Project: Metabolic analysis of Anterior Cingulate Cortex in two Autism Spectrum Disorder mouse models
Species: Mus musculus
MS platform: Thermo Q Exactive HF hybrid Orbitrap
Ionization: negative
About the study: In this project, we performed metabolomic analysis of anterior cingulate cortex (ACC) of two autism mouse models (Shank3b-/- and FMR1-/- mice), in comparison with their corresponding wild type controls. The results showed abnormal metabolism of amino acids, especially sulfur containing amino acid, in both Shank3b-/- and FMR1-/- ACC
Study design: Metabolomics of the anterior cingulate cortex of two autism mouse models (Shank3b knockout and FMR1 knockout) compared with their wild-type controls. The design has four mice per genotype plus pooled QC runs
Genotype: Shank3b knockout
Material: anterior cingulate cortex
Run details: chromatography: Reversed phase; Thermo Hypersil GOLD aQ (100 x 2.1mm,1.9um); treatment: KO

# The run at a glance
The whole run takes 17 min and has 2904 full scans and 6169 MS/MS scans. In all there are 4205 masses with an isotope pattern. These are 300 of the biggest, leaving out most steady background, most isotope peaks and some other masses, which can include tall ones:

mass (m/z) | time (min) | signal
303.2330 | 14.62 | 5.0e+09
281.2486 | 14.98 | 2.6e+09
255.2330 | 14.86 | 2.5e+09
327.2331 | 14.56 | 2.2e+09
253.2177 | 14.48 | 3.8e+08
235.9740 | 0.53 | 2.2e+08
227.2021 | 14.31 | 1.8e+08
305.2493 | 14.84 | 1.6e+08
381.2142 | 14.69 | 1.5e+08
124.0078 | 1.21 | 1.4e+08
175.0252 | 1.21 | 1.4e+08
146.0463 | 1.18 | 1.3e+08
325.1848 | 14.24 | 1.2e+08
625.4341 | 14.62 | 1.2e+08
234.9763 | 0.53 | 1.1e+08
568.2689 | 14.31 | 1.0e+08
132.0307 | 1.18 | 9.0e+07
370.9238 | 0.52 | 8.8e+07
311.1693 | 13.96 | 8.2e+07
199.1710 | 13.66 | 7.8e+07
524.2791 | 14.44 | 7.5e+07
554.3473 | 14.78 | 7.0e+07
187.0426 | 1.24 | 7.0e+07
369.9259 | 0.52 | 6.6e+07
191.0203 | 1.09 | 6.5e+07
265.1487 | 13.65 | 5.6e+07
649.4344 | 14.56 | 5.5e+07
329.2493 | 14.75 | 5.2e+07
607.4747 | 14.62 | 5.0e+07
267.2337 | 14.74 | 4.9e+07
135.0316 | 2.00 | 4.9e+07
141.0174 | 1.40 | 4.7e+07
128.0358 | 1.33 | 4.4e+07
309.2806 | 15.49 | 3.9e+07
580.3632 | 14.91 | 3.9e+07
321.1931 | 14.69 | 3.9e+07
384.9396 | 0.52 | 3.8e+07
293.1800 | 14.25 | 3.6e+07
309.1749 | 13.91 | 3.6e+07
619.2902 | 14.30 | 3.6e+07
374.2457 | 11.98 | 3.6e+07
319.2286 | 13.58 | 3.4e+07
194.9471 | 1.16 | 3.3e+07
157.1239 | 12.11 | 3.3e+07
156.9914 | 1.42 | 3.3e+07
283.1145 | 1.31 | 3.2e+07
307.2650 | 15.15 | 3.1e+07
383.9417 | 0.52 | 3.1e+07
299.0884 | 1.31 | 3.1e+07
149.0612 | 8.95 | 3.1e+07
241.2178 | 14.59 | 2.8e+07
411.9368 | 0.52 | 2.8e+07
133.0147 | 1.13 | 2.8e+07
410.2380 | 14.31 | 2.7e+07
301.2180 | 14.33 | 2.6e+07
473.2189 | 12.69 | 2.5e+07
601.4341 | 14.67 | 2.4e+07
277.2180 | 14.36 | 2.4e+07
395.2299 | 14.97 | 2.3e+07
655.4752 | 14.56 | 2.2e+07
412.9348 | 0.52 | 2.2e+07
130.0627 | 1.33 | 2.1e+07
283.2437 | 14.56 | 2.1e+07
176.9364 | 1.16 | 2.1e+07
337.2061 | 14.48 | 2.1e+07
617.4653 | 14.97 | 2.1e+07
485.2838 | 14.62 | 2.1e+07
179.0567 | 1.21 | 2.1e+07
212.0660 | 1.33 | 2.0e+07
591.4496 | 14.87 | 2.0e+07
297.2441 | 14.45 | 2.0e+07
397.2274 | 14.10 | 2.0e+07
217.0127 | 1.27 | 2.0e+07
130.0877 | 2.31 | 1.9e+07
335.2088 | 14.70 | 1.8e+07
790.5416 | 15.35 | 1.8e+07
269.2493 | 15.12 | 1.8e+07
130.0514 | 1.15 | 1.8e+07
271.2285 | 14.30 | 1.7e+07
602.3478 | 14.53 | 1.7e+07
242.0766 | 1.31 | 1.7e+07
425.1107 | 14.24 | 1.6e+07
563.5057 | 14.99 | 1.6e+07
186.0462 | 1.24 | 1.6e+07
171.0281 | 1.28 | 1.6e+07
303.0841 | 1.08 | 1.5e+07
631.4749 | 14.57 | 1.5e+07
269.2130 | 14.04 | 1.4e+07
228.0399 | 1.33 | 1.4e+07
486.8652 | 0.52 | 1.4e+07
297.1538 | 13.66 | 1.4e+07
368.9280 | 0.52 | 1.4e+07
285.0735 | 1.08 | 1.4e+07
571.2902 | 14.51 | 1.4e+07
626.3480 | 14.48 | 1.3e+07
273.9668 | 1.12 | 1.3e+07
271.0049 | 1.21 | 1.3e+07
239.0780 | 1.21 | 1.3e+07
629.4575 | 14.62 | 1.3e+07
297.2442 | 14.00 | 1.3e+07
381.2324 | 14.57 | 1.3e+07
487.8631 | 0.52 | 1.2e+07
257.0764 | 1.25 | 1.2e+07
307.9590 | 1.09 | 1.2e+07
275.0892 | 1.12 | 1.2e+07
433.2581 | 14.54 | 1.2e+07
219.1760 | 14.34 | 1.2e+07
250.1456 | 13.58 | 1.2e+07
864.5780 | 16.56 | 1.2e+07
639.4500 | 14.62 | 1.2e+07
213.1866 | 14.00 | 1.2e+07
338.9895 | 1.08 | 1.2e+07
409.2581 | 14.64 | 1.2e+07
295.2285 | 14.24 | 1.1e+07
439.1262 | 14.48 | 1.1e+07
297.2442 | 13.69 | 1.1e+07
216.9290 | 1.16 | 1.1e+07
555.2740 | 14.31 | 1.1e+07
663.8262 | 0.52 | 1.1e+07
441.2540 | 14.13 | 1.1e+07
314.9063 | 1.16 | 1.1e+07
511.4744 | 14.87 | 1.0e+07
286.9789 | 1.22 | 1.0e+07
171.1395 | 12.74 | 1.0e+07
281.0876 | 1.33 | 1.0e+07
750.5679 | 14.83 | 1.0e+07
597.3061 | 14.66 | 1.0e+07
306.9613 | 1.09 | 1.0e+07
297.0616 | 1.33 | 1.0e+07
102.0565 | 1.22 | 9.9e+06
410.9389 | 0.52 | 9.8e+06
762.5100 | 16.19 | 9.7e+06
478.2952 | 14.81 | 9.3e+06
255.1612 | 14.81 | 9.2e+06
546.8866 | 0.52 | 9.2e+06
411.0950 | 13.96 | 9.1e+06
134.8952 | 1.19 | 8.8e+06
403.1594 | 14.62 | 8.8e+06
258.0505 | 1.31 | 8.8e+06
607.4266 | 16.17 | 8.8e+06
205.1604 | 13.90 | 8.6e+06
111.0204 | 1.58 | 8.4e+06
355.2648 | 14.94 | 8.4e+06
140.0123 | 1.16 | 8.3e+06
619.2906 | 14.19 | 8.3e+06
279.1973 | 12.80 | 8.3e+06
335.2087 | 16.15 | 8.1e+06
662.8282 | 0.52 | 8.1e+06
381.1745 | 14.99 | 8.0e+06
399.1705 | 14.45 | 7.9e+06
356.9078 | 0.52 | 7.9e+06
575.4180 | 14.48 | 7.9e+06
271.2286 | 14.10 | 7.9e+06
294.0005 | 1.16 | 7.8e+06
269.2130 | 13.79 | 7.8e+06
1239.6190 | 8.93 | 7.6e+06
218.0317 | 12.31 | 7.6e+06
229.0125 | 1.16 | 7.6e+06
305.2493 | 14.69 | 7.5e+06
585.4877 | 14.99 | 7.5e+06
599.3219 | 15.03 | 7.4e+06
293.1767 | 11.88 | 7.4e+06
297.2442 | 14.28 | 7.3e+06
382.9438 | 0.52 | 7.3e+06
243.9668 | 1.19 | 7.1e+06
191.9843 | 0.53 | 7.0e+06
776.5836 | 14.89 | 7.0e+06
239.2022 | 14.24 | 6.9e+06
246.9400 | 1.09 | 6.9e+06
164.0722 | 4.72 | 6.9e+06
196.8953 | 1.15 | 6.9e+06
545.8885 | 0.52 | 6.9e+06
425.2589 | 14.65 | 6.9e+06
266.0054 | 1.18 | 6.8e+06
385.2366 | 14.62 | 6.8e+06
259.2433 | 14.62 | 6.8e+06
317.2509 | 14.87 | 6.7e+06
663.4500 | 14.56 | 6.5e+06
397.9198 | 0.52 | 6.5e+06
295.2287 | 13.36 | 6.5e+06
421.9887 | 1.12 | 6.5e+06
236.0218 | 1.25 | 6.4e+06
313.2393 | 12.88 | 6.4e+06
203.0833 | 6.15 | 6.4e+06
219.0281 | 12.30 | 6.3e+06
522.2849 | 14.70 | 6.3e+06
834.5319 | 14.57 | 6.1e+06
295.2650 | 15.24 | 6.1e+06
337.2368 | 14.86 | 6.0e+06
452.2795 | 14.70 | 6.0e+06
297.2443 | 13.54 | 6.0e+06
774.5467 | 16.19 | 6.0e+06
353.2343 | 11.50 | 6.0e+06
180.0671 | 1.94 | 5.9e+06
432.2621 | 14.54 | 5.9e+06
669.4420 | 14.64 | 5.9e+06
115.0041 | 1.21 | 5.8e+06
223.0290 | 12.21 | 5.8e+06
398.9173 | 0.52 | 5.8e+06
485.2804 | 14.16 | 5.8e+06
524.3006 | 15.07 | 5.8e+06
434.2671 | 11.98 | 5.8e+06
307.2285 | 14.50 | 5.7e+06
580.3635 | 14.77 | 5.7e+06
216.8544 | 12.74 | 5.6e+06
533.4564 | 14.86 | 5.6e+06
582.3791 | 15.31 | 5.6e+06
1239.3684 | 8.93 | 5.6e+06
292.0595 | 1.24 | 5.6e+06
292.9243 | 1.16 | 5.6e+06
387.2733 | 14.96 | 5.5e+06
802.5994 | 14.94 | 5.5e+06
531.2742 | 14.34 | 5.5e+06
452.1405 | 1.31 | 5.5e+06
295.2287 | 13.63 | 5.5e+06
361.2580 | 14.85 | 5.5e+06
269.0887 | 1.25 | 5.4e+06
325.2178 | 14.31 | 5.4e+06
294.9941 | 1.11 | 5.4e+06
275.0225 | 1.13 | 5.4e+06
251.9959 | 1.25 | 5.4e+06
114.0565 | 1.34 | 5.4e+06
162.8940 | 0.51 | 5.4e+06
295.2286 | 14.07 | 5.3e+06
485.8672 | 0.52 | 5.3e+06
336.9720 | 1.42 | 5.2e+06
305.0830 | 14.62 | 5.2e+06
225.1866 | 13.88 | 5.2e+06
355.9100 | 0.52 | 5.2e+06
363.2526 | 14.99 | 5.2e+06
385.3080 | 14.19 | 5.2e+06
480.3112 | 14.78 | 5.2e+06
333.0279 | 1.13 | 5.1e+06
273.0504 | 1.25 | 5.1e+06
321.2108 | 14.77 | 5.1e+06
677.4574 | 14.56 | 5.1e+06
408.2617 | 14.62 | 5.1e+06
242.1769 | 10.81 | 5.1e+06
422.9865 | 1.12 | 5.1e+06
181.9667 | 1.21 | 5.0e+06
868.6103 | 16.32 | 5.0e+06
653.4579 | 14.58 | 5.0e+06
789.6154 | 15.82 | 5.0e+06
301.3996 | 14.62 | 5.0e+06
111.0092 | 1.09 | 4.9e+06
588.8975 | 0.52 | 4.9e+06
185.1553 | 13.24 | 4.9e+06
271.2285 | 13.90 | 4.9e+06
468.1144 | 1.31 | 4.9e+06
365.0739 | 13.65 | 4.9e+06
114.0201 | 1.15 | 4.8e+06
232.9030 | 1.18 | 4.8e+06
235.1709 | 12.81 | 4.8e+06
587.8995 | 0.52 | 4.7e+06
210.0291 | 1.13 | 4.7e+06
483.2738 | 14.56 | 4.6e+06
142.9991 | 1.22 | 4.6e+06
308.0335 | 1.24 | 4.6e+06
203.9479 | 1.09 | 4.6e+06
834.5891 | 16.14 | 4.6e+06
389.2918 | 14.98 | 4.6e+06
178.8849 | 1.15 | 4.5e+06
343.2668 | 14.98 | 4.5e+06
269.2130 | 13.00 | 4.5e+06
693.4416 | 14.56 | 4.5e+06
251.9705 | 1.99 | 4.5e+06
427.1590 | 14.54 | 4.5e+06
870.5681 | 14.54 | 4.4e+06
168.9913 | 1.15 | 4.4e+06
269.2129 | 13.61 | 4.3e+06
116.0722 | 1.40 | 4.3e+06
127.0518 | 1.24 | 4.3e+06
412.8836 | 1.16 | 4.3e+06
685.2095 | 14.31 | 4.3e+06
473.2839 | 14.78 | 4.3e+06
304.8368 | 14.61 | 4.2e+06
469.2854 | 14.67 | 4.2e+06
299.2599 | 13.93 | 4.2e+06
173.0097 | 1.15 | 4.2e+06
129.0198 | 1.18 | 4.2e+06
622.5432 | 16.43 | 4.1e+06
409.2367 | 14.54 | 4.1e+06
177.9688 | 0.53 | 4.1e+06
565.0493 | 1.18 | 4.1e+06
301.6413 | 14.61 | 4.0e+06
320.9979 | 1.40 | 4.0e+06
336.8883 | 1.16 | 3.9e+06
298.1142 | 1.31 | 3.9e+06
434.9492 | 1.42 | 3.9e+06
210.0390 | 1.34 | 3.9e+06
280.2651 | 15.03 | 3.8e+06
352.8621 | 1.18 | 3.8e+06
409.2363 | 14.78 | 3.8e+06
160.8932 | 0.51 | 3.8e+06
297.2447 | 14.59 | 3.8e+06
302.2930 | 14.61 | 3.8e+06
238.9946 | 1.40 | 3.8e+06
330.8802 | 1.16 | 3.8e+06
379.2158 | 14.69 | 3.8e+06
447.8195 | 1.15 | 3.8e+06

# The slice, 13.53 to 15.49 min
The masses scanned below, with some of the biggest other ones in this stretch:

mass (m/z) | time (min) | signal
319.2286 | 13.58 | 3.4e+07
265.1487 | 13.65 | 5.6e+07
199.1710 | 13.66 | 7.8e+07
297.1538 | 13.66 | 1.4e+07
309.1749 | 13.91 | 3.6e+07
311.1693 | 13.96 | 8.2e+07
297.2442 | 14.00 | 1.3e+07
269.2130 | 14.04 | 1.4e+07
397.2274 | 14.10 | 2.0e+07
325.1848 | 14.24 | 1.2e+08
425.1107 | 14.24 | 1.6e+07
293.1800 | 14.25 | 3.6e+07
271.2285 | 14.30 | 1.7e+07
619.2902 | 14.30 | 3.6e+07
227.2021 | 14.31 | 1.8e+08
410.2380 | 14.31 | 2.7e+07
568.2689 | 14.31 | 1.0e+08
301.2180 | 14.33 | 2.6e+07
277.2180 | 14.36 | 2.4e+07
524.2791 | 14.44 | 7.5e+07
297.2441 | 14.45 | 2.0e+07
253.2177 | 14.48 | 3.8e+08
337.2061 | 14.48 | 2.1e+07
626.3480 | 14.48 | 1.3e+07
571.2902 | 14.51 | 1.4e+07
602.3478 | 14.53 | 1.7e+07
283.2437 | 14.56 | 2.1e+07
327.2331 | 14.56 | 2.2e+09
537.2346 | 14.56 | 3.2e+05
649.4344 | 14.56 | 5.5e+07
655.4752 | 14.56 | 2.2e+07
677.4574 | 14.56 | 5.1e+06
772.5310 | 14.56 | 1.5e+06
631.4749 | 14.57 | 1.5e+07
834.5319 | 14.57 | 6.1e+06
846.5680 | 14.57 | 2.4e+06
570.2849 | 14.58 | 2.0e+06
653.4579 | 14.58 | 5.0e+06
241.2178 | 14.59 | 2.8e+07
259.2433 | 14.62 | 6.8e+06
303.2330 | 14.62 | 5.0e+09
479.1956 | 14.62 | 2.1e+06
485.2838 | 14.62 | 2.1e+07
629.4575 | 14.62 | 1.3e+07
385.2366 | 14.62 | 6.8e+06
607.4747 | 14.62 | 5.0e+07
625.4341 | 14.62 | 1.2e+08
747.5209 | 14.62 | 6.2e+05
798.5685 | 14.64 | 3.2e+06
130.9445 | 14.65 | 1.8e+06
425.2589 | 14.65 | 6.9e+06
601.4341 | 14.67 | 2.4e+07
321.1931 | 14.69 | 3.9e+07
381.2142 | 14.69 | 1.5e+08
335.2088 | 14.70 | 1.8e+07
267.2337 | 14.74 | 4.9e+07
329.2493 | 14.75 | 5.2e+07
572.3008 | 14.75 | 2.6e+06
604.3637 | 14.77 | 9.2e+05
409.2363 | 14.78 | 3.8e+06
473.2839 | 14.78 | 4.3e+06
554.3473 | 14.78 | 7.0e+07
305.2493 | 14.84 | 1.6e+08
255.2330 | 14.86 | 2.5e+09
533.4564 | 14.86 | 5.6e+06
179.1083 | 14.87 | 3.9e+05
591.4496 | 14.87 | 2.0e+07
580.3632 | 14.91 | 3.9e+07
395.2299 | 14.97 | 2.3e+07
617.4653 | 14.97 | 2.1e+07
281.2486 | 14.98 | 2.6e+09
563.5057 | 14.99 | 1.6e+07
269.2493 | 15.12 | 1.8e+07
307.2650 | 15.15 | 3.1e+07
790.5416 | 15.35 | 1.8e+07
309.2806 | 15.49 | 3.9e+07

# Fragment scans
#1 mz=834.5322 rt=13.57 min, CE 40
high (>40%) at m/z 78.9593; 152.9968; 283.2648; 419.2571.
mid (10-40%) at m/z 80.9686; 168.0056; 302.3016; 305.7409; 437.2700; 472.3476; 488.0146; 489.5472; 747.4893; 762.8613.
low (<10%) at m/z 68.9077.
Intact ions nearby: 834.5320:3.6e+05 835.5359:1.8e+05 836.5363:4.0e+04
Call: C46H77NO10P-; most likely C46H78NO10P as [M-H]-. No structure assigned. Class: Glycerophospholipids.
Peaks:
78.9593: O3P-
152.9968: C3H6O5P-
283.2648: C18H35O2-
419.2571: C21H40O6P-

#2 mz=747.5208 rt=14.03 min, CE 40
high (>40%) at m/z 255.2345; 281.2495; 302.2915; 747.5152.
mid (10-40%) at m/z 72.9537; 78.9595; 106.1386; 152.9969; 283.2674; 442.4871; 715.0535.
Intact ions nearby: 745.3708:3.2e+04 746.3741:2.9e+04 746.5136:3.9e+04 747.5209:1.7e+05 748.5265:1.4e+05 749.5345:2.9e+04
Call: PG 16:0_18:1, C40H77O10P, [M-H]-; phosphatidylglycerol (or its isomer BMP) by its class-specific fragments.
Peaks:
78.9595: O3P-
152.9969: C3H6O5P-
255.2345: C16H31O2-
281.2495: C18H33O2-
747.5152: precursor

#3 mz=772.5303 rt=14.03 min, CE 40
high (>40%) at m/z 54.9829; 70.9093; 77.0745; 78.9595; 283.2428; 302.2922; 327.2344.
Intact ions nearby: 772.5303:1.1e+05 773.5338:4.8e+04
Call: C45H75NO7P-; most likely C45H76NO7P as [M-H]-. No structure assigned.

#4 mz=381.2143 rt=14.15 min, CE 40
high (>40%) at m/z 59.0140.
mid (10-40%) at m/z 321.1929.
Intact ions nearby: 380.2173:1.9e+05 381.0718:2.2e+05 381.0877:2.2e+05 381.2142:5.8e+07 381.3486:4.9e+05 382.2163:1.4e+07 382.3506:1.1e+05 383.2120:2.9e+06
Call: Tentative formulas, best first: C17H33O9-, score 0.86. Under C17H33O9-: assigned ions: 321.1929 C15H29O7-, 59.0140 C2H3O2-. Neutral losses: C2H4O2 to 321.1929.

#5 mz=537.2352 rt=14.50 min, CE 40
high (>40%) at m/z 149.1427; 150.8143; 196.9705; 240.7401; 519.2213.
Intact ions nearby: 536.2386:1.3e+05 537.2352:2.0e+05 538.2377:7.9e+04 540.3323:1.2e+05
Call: Best ion formula, uncertain: C27H37O11-. Much of the strong signal is not assigned to this ion.

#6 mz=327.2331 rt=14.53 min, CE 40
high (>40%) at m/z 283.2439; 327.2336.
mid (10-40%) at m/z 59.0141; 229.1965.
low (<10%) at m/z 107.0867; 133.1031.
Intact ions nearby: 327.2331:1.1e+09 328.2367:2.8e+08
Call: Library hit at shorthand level: FA 22:6 | C22H32O2 | [M-H]-.
Peaks:
59.0141: C2H3O2-
107.0867: C8H11-
133.1031: C10H13- (C12H18O2 lost)
229.1965: C17H25- (C5H6O2 lost)
283.2439: C21H31- (CO2 lost)
327.2336: precursor

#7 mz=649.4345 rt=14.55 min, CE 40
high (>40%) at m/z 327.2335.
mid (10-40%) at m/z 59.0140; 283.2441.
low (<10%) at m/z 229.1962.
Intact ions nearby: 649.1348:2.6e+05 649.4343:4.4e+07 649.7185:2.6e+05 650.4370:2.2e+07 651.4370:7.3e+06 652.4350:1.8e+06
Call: Formula only (level 4): C37H62O9, [M-H]-.
Peaks:
59.0140: C2H3O2-
229.1962: C17H25-
283.2441: C21H31-
327.2335: C22H31O2-

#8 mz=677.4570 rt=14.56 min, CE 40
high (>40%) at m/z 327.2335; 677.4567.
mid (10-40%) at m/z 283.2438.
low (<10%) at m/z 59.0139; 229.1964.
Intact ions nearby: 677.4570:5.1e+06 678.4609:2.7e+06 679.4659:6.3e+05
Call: Appears at about the same time as scan 6, and the two masses fit one molecule, C22H32O2, as [M-H]- there and [2M+Na-2H]- here. That would make the ion C44H62NaO4-.
Peaks:
59.0139: C2H3O2-
229.1964: C17H25-
283.2438: C21H31-
327.2335: C22H31O2-
677.4567: precursor

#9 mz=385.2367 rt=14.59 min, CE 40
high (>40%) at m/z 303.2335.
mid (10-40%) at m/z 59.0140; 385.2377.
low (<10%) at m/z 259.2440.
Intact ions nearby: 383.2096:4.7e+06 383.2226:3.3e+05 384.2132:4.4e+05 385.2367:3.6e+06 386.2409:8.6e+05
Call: Not annotated.

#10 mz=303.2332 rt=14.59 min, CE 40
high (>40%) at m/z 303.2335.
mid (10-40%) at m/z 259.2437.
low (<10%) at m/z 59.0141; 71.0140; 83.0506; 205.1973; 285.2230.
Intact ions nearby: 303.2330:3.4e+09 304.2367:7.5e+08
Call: [M-H]- of FA 20:4, C20H32O2; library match, given at the level the spectrum supports.
Peaks:
59.0141: C2H3O2-
71.0140: C3H3O2-
83.0506: C5H7O-
205.1973: C15H25- (C5H6O2 lost)
259.2437: C19H31- (CO2 lost)
285.2230: C20H29O- (H2O lost)
303.2335: precursor

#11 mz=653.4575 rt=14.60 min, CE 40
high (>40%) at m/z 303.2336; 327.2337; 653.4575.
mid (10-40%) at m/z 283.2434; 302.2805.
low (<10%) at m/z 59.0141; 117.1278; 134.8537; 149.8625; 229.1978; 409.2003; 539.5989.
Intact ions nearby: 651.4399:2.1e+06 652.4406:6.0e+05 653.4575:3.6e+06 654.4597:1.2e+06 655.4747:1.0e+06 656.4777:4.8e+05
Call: Best ion formula, uncertain: C42H62NaO4-. This ion alone may not settle the call.
Peaks:
59.0141: C2H3O2-
229.1978: C17H25-
283.2434: C21H31-
303.2336: C20H31O2-
327.2337: C22H31O2-
653.4575: precursor

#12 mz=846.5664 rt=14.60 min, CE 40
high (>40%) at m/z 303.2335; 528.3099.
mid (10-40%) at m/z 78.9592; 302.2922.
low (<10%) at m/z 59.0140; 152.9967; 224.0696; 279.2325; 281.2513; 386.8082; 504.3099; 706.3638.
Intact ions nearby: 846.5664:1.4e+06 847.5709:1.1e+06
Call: Probably PC 40:7;O, C48H82NO9P, as [M-H]-.
Peaks:
59.0140: C2H3O2-
78.9592: O3P-
152.9967: C3H6O5P-
224.0696: C7H15NO5P-
303.2335: C20H31O2-
504.3099: C25H47NO7P-
528.3099: C27H47NO7P-

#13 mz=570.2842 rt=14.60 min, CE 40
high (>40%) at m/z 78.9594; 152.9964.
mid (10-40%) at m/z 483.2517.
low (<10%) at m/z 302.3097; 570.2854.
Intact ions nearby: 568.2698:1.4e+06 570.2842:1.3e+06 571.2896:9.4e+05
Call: Unknown.

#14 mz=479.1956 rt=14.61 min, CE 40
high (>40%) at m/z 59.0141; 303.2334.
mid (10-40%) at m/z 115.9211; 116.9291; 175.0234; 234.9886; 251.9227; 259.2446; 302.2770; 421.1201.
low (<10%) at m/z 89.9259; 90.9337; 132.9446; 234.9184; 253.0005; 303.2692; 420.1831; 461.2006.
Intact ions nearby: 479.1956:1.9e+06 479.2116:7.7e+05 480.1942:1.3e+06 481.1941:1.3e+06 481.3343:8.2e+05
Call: Unassigned.

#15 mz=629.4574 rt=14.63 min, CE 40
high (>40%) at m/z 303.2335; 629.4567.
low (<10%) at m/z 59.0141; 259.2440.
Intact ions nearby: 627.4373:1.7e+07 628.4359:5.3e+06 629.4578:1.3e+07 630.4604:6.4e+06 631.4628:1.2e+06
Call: Elutes with scan 10, and the two masses fit one molecule, C20H32O2, as [M-H]- there and [2M+Na-2H]- here. That would make the ion C40H62NaO4-.
Peaks:
59.0141: C2H3O2-
259.2440: C19H31-
303.2335: C20H31O2-
629.4567: precursor

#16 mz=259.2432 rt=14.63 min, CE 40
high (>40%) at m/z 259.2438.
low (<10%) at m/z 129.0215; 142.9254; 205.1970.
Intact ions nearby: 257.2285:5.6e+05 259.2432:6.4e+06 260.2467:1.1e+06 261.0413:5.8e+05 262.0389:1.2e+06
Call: Appears at about the same time as scan 10, whose fragments include this mass, so it may be a piece formed before the scan. From this scan alone: The ion is C19H31-. May be an in-source fragment.

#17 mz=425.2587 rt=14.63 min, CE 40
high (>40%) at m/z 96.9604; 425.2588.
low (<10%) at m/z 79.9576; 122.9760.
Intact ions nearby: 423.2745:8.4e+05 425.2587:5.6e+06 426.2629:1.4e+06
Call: Tentatively 2-[2-(2-tetradecoxyethoxy)ethoxy]ethyl hydrogen sulfate, CCCCCCCCCCCCCCOCCOCCOCCOS(=O)(=O)O or a related isomer (C20H42O7S, [M-H]-). Class: Organic sulfuric acids and derivatives.
Peaks:
96.9604: HO4S-
122.9760: C2H3O4S-
425.2588: precursor

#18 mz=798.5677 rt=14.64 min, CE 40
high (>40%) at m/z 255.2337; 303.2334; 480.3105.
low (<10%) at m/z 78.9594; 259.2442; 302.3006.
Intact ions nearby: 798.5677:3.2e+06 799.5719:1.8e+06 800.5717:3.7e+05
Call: The ion is C44H81NO9P-. This ion alone may not settle the call.
Peaks:
78.9594: O3P-
255.2337: C16H31O2-
259.2442: C19H31-
303.2334: C20H31O2-
480.3105: C23H47NO7P-

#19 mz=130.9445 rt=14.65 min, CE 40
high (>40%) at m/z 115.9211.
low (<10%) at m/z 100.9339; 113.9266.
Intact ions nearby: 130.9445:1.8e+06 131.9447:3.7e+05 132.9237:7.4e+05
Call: Reads as inorganic or metal-containing ion.

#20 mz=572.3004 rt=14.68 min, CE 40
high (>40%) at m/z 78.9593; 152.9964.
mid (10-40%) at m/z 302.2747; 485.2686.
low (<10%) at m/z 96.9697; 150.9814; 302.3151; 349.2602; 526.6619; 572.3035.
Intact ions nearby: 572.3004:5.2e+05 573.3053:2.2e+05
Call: The ion is C28H47NO9P-. Class: Glycerophospholipids.
Peaks:
78.9593: O3P-
96.9697: H2O4P-
150.9814: C3H4O5P-
152.9964: C3H6O5P-
349.2602: C18H37O6-
485.2686: C25H42O7P- (C3H5NO2 lost)
572.3035: precursor

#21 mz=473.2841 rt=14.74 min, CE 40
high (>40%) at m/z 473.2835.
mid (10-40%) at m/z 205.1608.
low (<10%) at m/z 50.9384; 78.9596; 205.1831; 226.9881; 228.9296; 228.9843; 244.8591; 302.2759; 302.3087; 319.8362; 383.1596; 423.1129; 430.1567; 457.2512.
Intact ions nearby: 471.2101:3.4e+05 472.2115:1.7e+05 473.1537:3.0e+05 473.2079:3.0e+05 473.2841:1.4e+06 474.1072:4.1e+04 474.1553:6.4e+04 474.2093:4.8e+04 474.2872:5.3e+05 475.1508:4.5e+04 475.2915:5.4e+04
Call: Tentative formulas, best first: C28H42O4P-, score 0.52. If right, neutral C28H43O4P, [M-H]-. Under C28H42O4P-: fragment formulas: 457.2512 C27H38O4P-, 205.1608 C14H21O-, 78.9596 O3P-.

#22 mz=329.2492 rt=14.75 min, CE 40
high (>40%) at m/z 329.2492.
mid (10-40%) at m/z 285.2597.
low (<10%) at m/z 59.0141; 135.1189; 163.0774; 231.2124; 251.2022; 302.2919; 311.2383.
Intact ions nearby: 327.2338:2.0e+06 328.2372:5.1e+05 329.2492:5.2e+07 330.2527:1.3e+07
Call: The ion is C22H33O2-. Class: Fatty Acyls. May be an in-source fragment.
Peaks:
59.0141: C2H3O2-
135.1189: C10H15- (C12H18O2 lost)
163.0774: C10H11O2- (C12H22 lost)
231.2124: C17H27- (C5H6O2 lost)
251.2022: C16H27O2- (C6H6 lost)
285.2597: C21H33- (CO2 lost)
311.2383: C22H31O- (H2O lost)
329.2492: precursor

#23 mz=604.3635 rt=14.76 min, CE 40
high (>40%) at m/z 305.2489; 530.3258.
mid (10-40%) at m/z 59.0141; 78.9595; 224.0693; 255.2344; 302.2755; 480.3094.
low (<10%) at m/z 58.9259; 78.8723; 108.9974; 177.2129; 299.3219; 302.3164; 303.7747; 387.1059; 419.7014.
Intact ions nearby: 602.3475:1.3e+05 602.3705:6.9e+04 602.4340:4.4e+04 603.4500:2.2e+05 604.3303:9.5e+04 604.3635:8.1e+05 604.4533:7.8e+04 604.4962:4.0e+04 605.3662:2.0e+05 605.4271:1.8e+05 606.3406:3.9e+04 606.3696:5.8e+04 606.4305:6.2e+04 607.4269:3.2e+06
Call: The ion is C30H55NO9P-. Class: Glycerophospholipids.
Peaks:
59.0141: C2H3O2-
78.9595: O3P-
224.0693: C7H15NO5P-
255.2344: C16H31O2-
305.2489: C20H33O2-
480.3094: C23H47NO7P- (C7H8O2 lost)
530.3258: C27H49NO7P- (C3H6O2 lost)

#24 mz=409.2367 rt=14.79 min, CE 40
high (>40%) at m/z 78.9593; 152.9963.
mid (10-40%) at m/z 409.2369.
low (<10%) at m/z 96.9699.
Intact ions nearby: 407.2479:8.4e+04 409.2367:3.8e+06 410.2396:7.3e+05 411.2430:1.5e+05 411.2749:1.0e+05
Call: The ion is C19H38O7P-. Class: Glycerophospholipids.
Peaks:
78.9593: O3P-
96.9699: H2O4P-
152.9963: C3H6O5P-
409.2369: precursor

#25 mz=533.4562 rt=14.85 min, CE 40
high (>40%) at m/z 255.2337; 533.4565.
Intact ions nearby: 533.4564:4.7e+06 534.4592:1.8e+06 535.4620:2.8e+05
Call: The ion is C32H62NaO4-. This ion alone may not settle the call.
Peaks:
255.2337: C16H31O2-
533.4565: precursor

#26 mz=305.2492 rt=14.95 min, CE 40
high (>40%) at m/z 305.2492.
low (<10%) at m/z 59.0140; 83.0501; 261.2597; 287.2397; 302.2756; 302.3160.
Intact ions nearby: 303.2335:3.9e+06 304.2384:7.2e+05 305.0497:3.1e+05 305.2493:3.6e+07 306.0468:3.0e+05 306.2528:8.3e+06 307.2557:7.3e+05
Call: The ion is C20H33O2-. Class: Fatty Acyls. May be an in-source fragment.
Peaks:
59.0140: C2H3O2-
83.0501: C5H7O-
261.2597: C19H33- (CO2 lost)
287.2397: C20H31O- (H2O lost)
305.2492: precursor

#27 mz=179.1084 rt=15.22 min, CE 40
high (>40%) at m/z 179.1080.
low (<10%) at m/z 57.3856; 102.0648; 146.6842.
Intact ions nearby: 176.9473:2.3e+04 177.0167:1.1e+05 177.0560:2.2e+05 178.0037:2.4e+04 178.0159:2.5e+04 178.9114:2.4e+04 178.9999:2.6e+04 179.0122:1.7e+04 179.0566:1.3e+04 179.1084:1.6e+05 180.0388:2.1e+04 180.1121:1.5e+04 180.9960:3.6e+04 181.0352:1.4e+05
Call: The ion is C11H15O2-. A better scan would help confirm this.

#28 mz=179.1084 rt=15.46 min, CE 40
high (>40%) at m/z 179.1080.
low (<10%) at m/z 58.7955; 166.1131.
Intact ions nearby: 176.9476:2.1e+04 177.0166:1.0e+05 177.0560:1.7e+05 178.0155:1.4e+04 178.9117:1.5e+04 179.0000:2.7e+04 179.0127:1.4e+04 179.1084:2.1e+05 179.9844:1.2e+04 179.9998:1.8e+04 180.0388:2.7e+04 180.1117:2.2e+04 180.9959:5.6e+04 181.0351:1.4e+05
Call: Best ion formula, uncertain: C11H15O2-. A better scan would help confirm this.

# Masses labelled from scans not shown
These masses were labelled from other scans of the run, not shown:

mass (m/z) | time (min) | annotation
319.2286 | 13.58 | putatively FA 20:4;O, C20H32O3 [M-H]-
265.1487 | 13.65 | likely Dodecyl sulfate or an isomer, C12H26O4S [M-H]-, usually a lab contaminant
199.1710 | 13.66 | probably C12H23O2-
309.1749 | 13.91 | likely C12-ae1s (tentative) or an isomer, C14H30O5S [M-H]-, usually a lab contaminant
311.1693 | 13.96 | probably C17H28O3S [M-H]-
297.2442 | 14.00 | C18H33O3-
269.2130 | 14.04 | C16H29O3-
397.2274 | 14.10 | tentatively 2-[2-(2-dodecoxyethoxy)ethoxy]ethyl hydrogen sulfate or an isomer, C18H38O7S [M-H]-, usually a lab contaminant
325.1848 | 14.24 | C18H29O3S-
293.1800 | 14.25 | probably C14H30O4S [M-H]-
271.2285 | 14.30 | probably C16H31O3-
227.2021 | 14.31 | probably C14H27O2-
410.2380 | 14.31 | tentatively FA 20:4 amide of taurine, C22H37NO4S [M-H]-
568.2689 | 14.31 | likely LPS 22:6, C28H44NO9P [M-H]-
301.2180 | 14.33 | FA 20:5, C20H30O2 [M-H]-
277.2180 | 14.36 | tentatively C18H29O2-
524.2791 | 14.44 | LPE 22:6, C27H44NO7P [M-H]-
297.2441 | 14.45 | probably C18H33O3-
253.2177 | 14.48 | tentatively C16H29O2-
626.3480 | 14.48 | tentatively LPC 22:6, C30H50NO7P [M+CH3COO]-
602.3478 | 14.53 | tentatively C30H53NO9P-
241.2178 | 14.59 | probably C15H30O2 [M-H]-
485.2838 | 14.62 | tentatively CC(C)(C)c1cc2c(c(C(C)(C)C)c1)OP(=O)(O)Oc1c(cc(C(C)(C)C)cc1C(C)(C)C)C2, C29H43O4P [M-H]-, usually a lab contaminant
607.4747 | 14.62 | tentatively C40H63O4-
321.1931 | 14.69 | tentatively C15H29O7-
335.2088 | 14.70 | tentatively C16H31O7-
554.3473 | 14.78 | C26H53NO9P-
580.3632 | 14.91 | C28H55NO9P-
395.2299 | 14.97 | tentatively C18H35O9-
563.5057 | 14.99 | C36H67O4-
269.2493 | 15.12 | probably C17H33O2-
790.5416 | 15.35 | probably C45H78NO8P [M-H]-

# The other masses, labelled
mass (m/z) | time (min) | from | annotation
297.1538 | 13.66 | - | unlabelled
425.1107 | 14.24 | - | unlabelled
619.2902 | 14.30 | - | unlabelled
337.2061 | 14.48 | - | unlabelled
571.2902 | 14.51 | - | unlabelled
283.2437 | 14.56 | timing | probably an in-source fragment of the molecule that gives 327.2331 (putatively FA 22:6)
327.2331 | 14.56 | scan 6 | putatively FA 22:6, C22H32O2 [M-H]-
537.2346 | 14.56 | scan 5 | tentatively C27H37O11- (the spectrum may be mixed)
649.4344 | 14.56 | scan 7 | probably C37H62O9 [M-H]-
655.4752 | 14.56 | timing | probably [2M-H]- of the molecule that gives 327.2331 (putatively FA 22:6)
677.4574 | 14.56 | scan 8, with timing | probably [2M+Na-2H]- of the molecule that gives 327.2331 (putatively FA 22:6)
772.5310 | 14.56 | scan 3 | probably C45H76NO7P [M-H]-
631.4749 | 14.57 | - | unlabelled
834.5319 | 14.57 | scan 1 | probably C46H78NO10P [M-H]-
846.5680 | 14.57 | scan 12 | likely PC 40:7;O, C48H82NO9P [M-H]-
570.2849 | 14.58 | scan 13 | unlabelled
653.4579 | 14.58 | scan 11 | tentatively C42H62NaO4-
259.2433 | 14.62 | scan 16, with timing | C19H31-, probably an in-source fragment of the molecule that gives 303.2330 (putatively FA 20:4)
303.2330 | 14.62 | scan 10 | putatively FA 20:4, C20H32O2 [M-H]-
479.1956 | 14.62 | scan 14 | unlabelled
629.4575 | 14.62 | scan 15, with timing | probably [2M+Na-2H]- of the molecule that gives 303.2330 (putatively FA 20:4)
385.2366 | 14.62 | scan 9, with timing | probably [M-H+CH3COONa]- of the molecule that gives 303.2330 (putatively FA 20:4)
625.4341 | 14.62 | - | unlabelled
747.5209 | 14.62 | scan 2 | PG 16:0_18:1 or its isomer BMP, C40H77O10P [M-H]-
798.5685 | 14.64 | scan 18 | probably C44H81NO9P-
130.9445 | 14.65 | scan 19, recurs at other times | probably an inorganic or metal-containing ion (perhaps background, or a peak's tail)
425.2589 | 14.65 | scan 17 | tentatively 2-[2-(2-tetradecoxyethoxy)ethoxy]ethyl hydrogen sulfate or an isomer, C20H42O7S [M-H]-, usually a lab contaminant
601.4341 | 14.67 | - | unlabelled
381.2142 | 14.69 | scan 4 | unlabelled
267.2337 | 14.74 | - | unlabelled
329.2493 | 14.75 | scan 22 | C22H33O2-
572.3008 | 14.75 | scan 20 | C28H47NO9P-
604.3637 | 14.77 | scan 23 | C30H55NO9P-
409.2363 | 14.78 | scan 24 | C19H38O7P-
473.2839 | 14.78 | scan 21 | unlabelled
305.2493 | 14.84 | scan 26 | C20H33O2-
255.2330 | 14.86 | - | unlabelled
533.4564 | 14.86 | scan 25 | probably C32H62NaO4-
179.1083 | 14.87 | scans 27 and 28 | probably C11H15O2-
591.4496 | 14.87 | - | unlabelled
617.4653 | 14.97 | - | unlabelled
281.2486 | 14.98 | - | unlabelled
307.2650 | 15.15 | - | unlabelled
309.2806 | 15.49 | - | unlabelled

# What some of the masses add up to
- At 14.56 min, 4 masses probably come from one molecule, putatively FA 22:6 (C22H32O2): 327.2331 [M-H]-, 655.4752 [2M-H]-, 677.4574 [2M+Na-2H]- and 283.2437 fragment.
- At 14.62 min, 4 masses probably come from one molecule, putatively FA 20:4 (C20H32O2): 303.2330 [M-H]-, 385.2366 [M-H+CH3COONa]-, 629.4575 [2M+Na-2H]- and 259.2433 fragment.